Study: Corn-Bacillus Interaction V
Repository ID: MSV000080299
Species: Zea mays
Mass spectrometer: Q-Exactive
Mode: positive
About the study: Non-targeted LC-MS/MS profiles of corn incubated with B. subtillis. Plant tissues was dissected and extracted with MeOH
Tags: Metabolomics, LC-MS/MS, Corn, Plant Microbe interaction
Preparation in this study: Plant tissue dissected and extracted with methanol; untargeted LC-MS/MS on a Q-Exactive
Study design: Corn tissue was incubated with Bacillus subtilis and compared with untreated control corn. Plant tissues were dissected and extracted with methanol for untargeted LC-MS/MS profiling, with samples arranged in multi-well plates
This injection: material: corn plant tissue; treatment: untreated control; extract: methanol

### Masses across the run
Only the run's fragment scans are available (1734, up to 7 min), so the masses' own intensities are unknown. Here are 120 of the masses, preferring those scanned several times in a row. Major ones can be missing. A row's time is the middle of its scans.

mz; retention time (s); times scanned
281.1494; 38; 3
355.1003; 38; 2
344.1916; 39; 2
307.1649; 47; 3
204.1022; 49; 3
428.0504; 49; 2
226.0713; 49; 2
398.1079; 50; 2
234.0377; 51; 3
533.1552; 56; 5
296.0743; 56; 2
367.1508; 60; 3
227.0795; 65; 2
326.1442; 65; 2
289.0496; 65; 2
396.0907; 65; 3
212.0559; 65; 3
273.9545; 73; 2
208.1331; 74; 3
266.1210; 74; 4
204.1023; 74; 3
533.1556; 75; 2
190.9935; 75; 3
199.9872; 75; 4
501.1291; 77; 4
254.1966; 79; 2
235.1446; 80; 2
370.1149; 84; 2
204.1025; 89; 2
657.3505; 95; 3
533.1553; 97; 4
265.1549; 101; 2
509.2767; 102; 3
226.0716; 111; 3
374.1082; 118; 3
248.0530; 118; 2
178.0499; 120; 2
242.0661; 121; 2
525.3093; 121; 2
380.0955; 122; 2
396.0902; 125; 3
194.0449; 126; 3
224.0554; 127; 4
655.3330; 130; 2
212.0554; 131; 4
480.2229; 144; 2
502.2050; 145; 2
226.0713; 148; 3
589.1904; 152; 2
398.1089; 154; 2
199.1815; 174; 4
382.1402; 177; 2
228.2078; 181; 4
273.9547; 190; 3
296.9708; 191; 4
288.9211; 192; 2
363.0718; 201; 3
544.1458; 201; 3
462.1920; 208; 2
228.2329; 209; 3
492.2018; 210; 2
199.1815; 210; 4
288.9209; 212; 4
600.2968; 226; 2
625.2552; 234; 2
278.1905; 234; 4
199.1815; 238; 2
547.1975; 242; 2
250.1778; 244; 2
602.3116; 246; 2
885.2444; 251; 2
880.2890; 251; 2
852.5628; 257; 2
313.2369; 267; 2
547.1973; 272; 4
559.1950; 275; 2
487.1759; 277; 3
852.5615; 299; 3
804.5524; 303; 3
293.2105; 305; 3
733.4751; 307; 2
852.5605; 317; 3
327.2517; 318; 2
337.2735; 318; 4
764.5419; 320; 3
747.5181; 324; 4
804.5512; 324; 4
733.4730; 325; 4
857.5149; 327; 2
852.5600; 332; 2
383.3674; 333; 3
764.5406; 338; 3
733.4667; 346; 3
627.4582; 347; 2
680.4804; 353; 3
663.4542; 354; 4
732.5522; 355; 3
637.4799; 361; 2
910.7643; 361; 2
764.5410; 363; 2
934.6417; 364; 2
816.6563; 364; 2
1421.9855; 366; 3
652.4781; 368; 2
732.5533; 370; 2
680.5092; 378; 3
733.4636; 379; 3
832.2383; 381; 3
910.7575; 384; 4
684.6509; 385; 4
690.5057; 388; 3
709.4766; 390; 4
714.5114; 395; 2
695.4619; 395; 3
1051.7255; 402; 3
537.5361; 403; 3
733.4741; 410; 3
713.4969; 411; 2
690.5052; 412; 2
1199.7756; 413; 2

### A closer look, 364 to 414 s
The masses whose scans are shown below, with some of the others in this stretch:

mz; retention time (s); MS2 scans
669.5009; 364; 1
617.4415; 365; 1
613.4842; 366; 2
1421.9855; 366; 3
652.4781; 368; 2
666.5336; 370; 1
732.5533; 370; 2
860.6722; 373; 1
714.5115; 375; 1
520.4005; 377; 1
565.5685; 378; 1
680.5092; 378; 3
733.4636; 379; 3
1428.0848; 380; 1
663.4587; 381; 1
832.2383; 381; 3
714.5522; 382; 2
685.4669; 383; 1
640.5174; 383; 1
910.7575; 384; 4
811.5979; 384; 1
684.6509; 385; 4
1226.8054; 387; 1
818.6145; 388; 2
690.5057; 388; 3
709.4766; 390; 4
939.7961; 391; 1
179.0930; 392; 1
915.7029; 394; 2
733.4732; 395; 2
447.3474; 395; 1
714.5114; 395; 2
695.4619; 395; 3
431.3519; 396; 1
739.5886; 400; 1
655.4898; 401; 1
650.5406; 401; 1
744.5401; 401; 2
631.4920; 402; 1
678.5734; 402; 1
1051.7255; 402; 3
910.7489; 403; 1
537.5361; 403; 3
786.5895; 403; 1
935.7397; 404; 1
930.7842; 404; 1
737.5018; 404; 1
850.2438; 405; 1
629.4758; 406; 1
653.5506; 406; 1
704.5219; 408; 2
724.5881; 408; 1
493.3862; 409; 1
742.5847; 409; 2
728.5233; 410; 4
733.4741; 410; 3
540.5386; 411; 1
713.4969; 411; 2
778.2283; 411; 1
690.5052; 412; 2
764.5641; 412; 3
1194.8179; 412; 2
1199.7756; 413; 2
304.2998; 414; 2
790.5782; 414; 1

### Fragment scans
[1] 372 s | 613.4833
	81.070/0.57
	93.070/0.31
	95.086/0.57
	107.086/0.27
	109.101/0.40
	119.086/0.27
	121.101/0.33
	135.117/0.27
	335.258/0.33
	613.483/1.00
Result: The ion is C39H65O5+. Estimated probability 1.00. Likely class: Glycerolipids.
Peak assignments:
  613.483 = C39H65O5+ (precursor)
  335.258 = C21H35O3+
  135.117 = C10H15+
  121.101 = C9H13+
  119.086 = C9H11+
  109.101 = C8H13+
  107.086 = C8H11+
  95.086 = C7H11+
  93.070 = C7H9+
  81.070 = C6H9+

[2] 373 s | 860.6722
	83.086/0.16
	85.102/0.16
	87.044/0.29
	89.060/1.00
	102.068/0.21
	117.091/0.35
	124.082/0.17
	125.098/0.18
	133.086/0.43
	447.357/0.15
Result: [M+NH4]+ of C44H90O14; a weak lead is CCCCCCCCCCCCCCCCCCOCCOCCOCCOCCOCCOCCOCCOCCOCCOCCOCCOCCOCCO or something close to it. Estimated probability 0.54. Likely class: Organooxygen compounds.
Peak assignments:
  133.086 = C6H13O3+
  117.091 = C6H13O2+
  89.060 = C4H9O2+
  87.044 = C4H7O2+
  85.102 = C6H13+
  83.086 = C6H11+

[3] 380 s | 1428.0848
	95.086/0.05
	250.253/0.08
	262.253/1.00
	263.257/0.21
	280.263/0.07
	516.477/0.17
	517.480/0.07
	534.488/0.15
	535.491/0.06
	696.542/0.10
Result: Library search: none. Formula: undetermined. Low-mass fragments fit 95.086 C7H11+.

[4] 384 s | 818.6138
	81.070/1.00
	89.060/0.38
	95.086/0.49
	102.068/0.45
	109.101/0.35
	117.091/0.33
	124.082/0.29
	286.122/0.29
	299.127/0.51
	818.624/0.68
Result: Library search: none. Formula: undetermined. Low-mass fragments fit 117.091 C6H13O2+, 109.101 C8H13+, 95.086 C7H11+, 89.060 C4H9O2+, 81.070 C6H9+. Commonly read as 89.060 (polyethylene glycol unit), though other structures fit.

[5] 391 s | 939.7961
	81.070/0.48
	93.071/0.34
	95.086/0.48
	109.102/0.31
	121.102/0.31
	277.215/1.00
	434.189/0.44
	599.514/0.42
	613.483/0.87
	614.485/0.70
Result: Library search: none. Formula: undetermined. Low-mass fragments fit 95.086 C7H11+, 93.071 C7H9+, 81.070 C6H9+.

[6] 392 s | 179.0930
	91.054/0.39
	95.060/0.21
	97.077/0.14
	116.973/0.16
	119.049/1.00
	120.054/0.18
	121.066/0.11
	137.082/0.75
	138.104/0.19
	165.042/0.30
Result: Best ion formula, uncertain: C8H11N4O+. This spectrum alone may not be enough to confirm it.

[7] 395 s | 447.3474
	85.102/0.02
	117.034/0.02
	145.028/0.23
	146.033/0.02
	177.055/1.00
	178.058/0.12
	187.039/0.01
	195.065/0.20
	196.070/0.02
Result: The ion is C28H47O4+. Estimated probability 0.99. Likely class: Cinnamic acids and derivatives.
Peak assignments:
  195.065 = C10H11O4+
  177.055 = C10H9O3+
  145.028 = C9H5O2+

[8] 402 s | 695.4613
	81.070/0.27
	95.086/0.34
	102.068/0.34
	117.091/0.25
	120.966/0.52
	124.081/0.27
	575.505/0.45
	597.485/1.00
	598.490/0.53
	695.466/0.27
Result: Ion C37H69NaO8P+, likely [M+Na]+ of C37H69O8P; structure open. Estimated probability 0.88. Likely class: Glycerophospholipids.
Peak assignments:
  695.466 = C37H69NaO8P+ (precursor)
  597.485 = C37H66NaO4+
  575.505 = C35H68NaO4+
  117.091 = C6H13O2+
  95.086 = C7H11+
  81.070 = C6H9+

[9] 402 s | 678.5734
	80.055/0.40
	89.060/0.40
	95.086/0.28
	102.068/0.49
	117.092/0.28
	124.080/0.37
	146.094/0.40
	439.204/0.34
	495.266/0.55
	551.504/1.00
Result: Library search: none. Formula: undetermined. Low-mass fragments fit 95.086 C7H11+, 89.060 C4H9O2+. Commonly read as 89.060 (polyethylene glycol unit), though other structures fit.

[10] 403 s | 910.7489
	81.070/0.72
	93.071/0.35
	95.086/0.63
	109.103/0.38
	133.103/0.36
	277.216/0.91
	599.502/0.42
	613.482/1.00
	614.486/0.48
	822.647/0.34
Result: The ion is C57H100NO7+. Estimated probability 0.97. Likely class: Glycerolipids.
Peak assignments:
  613.482 = C39H65O5+
  599.502 = C39H67O4+
  277.216 = C18H29O2+
  95.086 = C7H11+
  93.071 = C7H9+
  81.070 = C6H9+

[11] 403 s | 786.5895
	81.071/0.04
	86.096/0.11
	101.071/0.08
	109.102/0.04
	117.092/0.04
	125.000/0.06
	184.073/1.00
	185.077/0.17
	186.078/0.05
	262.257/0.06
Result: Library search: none. Formula: undetermined. Low-mass fragments fit 101.071 C4H9N2O+, 86.096 C5H12N+.

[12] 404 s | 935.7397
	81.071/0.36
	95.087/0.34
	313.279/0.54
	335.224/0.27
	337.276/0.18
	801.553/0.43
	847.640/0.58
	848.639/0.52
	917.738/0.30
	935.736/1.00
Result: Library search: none. Formula: undetermined. Low-mass fragments fit 95.087 C7H11+, 81.071 C6H9+.

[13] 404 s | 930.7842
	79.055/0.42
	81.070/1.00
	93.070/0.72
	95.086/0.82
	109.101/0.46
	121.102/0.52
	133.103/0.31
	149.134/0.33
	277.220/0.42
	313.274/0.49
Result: Best ion formula, uncertain: C57H104NO8+. Estimated probability 0.80.
Peak assignments:
  313.274 = C19H37O3+
  121.102 = C9H13+
  109.101 = C8H13+
  95.086 = C7H11+
  93.070 = C7H9+
  81.070 = C6H9+
  79.055 = C6H7+

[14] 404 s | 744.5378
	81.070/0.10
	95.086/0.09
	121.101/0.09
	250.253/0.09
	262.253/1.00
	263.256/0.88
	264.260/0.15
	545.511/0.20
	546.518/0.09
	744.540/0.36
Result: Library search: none. Formula: undetermined. Low-mass fragments fit 121.101 C9H13+, 95.086 C7H11+, 81.070 C6H9+.

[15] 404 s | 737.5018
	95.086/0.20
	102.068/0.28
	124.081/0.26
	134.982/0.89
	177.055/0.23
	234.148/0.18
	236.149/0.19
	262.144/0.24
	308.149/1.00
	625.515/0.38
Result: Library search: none. Formula: undetermined. Low-mass fragments fit 95.086 C7H11+.

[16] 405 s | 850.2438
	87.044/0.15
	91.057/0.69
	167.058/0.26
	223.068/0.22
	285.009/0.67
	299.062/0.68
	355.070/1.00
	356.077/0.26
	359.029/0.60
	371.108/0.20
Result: Likely siloxane background ion. Estimated probability 0.95.

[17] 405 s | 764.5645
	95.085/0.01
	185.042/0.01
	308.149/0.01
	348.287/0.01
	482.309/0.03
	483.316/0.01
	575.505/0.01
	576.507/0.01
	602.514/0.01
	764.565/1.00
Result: Tentatively the lipid HexCer 36:2;O3 (C42H79NO9, [M+Na]+). Estimated probability 0.59.
Peak assignments:
  764.565 = C42H79NNaO9+ (precursor)
  348.287 = C20H39NNaO2+
  308.149 = C16H22NO5+
  185.042 = C6H10NaO5+
  95.085 = C7H11+

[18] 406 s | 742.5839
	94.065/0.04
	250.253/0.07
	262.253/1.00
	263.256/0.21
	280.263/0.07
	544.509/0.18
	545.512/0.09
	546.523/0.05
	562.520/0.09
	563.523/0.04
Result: Elutes with scan 17, and together they fit one molecule, C42H79NO9, as [M+Na]+ there and [M+H]+ here. Lipid HexCer 36:2;O3 (C42H79NO9, [M+H]+); chains and positions are not fixed. Estimated probability 0.97.
Peak assignments:
  562.520 = C36H68NO3+
  546.523 = C36H68NO2+
  544.509 = C36H66NO2+
  280.263 = C18H34NO+
  262.253 = C18H32N+
  250.253 = C17H32N+
  94.065 = C6H8N+

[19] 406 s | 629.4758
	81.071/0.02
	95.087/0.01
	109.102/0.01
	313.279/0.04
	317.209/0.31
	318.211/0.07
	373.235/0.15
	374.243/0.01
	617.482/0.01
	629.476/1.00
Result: Best ion formula, uncertain: C37H66NaO6+.
Peak assignments:
  629.476 = C37H66NaO6+ (precursor)
  373.235 = C21H34NaO4+
  317.209 = C18H30NaO3+
  81.071 = C6H9+

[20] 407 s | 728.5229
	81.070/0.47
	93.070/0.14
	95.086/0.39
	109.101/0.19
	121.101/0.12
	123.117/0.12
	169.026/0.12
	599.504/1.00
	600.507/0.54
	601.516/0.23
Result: Likely CCCCCC=CCC=CCCCCCCCC(=O)OCC(COP(=O)(O)OC)OC(=O)CCCCCCCC=CCC=CCCCCC or a close isomer (C40H71O8P, [M+NH4]+). Estimated probability 0.72.
Peak assignments:
  601.516 = C39H69O4+
  599.504 = C39H67O4+
  169.026 = C4H10O5P+
  123.117 = C9H15+
  121.101 = C9H13+
  109.101 = C8H13+
  95.086 = C7H11+
  93.070 = C7H9+
  81.070 = C6H9+

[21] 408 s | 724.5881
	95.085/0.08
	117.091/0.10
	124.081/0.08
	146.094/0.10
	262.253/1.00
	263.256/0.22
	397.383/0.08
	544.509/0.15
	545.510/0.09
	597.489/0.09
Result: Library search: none. Formula: undetermined. Low-mass fragments fit 95.085 C7H11+.

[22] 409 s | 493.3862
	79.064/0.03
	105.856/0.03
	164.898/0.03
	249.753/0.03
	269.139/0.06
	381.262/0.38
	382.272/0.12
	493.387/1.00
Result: Best ion formula, uncertain: C28H54NaO5+. This scan alone may not settle the call. Estimated probability 0.81.
Peak assignments:
  493.387 = C28H54NaO5+ (precursor)
  381.262 = C20H38NaO5+
Candidates for C28H54O5 [M+Na]+, with the chance of each:
  hexadecyl 2-(2-octan-4-yloxy-2-oxoethoxy)acetate, CCCCCCCCCCCCCCCCOC(=O)COCC(=O)OC(CCC)CCCC 0.10
  not listed 0.90

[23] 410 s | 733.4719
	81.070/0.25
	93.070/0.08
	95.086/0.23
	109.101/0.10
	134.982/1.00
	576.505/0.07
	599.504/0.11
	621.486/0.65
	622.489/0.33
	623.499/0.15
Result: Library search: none. Formula: undetermined. Low-mass fragments fit 109.101 C8H13+, 95.086 C7H11+, 93.070 C7H9+, 81.070 C6H9+.

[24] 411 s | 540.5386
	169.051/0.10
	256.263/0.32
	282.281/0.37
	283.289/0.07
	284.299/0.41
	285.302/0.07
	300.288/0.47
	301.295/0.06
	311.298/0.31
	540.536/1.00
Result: The ion is C34H70NO3+. Estimated probability 0.98.
Peak assignments:
  540.536 = C34H70NO3+ (precursor)
  300.288 = C18H38NO2+
  282.281 = C18H36NO+
  256.263 = C16H34NO+

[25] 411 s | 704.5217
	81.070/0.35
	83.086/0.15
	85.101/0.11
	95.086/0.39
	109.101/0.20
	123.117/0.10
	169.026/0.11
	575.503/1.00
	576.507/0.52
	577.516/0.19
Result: Ion C38H75NO8P+, likely [M+NH4]+ of C38H71O8P; structure open. Estimated probability 0.95.
Peak assignments:
  575.503 = C37H67O4+
  169.026 = C4H10O5P+
  123.117 = C9H15+
  109.101 = C8H13+
  95.086 = C7H11+
  85.101 = C6H13+
  83.086 = C6H11+
  81.070 = C6H9+

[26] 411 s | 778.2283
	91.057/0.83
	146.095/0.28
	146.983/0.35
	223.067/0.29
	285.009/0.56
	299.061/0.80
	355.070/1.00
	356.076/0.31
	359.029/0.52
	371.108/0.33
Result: Likely siloxane background ion. Estimated probability 0.95.

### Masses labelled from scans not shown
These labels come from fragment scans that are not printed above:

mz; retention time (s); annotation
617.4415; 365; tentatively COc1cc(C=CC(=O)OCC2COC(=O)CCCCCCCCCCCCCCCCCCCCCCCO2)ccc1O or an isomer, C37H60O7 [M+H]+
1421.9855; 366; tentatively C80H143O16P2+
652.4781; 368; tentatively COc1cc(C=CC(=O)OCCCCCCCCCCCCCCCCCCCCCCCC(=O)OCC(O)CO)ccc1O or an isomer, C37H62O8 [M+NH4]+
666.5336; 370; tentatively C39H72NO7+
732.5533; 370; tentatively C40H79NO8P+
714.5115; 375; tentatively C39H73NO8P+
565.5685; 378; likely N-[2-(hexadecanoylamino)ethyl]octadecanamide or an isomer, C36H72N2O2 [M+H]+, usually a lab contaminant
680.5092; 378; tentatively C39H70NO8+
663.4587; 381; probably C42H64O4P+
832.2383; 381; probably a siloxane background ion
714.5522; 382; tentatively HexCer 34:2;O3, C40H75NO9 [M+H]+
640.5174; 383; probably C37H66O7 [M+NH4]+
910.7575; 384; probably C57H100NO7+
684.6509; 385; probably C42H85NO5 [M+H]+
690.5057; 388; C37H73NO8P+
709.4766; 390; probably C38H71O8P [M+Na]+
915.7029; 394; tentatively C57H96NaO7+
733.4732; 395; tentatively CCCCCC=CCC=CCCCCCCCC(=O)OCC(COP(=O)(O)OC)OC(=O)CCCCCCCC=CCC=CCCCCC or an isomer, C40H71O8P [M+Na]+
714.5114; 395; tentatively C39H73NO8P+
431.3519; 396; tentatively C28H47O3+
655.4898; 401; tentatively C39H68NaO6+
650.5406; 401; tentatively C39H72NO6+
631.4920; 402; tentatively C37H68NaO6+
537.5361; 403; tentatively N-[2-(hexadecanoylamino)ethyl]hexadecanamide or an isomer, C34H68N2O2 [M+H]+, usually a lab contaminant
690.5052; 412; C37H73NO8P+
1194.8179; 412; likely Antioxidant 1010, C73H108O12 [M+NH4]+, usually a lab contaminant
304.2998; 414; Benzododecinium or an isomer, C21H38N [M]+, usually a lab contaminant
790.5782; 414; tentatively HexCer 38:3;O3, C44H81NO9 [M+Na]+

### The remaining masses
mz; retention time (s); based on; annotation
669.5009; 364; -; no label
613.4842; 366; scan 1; C39H65O5+
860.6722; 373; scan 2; tentatively CCCCCCCCCCCCCCCCCCOCCOCCOCCOCCOCCOCCOCCOCCOCCOCCOCCOCCOCCO or an isomer, C44H90O14 [M+NH4]+, usually a lab contaminant
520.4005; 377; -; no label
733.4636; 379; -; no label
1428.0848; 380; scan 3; no label
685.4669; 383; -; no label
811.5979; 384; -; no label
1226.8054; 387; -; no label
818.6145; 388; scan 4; no label
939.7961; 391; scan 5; no label
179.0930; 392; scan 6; tentatively C8H11N4O+
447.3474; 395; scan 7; C28H47O4+
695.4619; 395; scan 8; probably C37H69O8P [M+Na]+
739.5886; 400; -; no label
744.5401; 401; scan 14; no label
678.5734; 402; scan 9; no label
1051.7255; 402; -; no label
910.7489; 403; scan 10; C57H100NO7+
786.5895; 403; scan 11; no label
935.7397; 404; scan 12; no label
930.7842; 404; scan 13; tentatively C57H104NO8+
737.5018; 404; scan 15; no label
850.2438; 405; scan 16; probably a siloxane background ion
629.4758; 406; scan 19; tentatively C37H66NaO6+
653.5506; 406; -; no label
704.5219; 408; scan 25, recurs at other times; probably C38H71O8P [M+NH4]+ (perhaps background, or a peak's tail)
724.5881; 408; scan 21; no label
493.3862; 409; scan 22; tentatively C28H54NaO5+
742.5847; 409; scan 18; HexCer 36:2;O3, C42H79NO9 [M+H]+
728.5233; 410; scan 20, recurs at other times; likely CCCCCC=CCC=CCCCCCCCC(=O)OCC(COP(=O)(O)OC)OC(=O)CCCCCCCC=CCC=CCCCCC or an isomer, C40H71O8P [M+NH4]+ (perhaps background, or a peak's tail)
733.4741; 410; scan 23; no label
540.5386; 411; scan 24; C34H70NO3+
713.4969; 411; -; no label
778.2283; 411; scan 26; probably a siloxane background ion
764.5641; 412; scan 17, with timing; probably [M+Na]+ of the molecule that gives 742.5847 (HexCer 36:2;O3)
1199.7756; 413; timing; probably [M+Na]+ of the molecule that gives 1194.8179 (likely Antioxidant 1010), usually a lab contaminant

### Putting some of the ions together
- At 409 s, 2 masses probably come from one molecule, HexCer 36:2;O3 (C42H79NO9): 742.5847 [M+H]+ and 764.5641 [M+Na]+.
- At 412 s, 2 masses probably come from one molecule, likely Antioxidant 1010 (C73H108O12), usually a lab contaminant: 1194.8179 [M+NH4]+ and 1199.7756 [M+Na]+.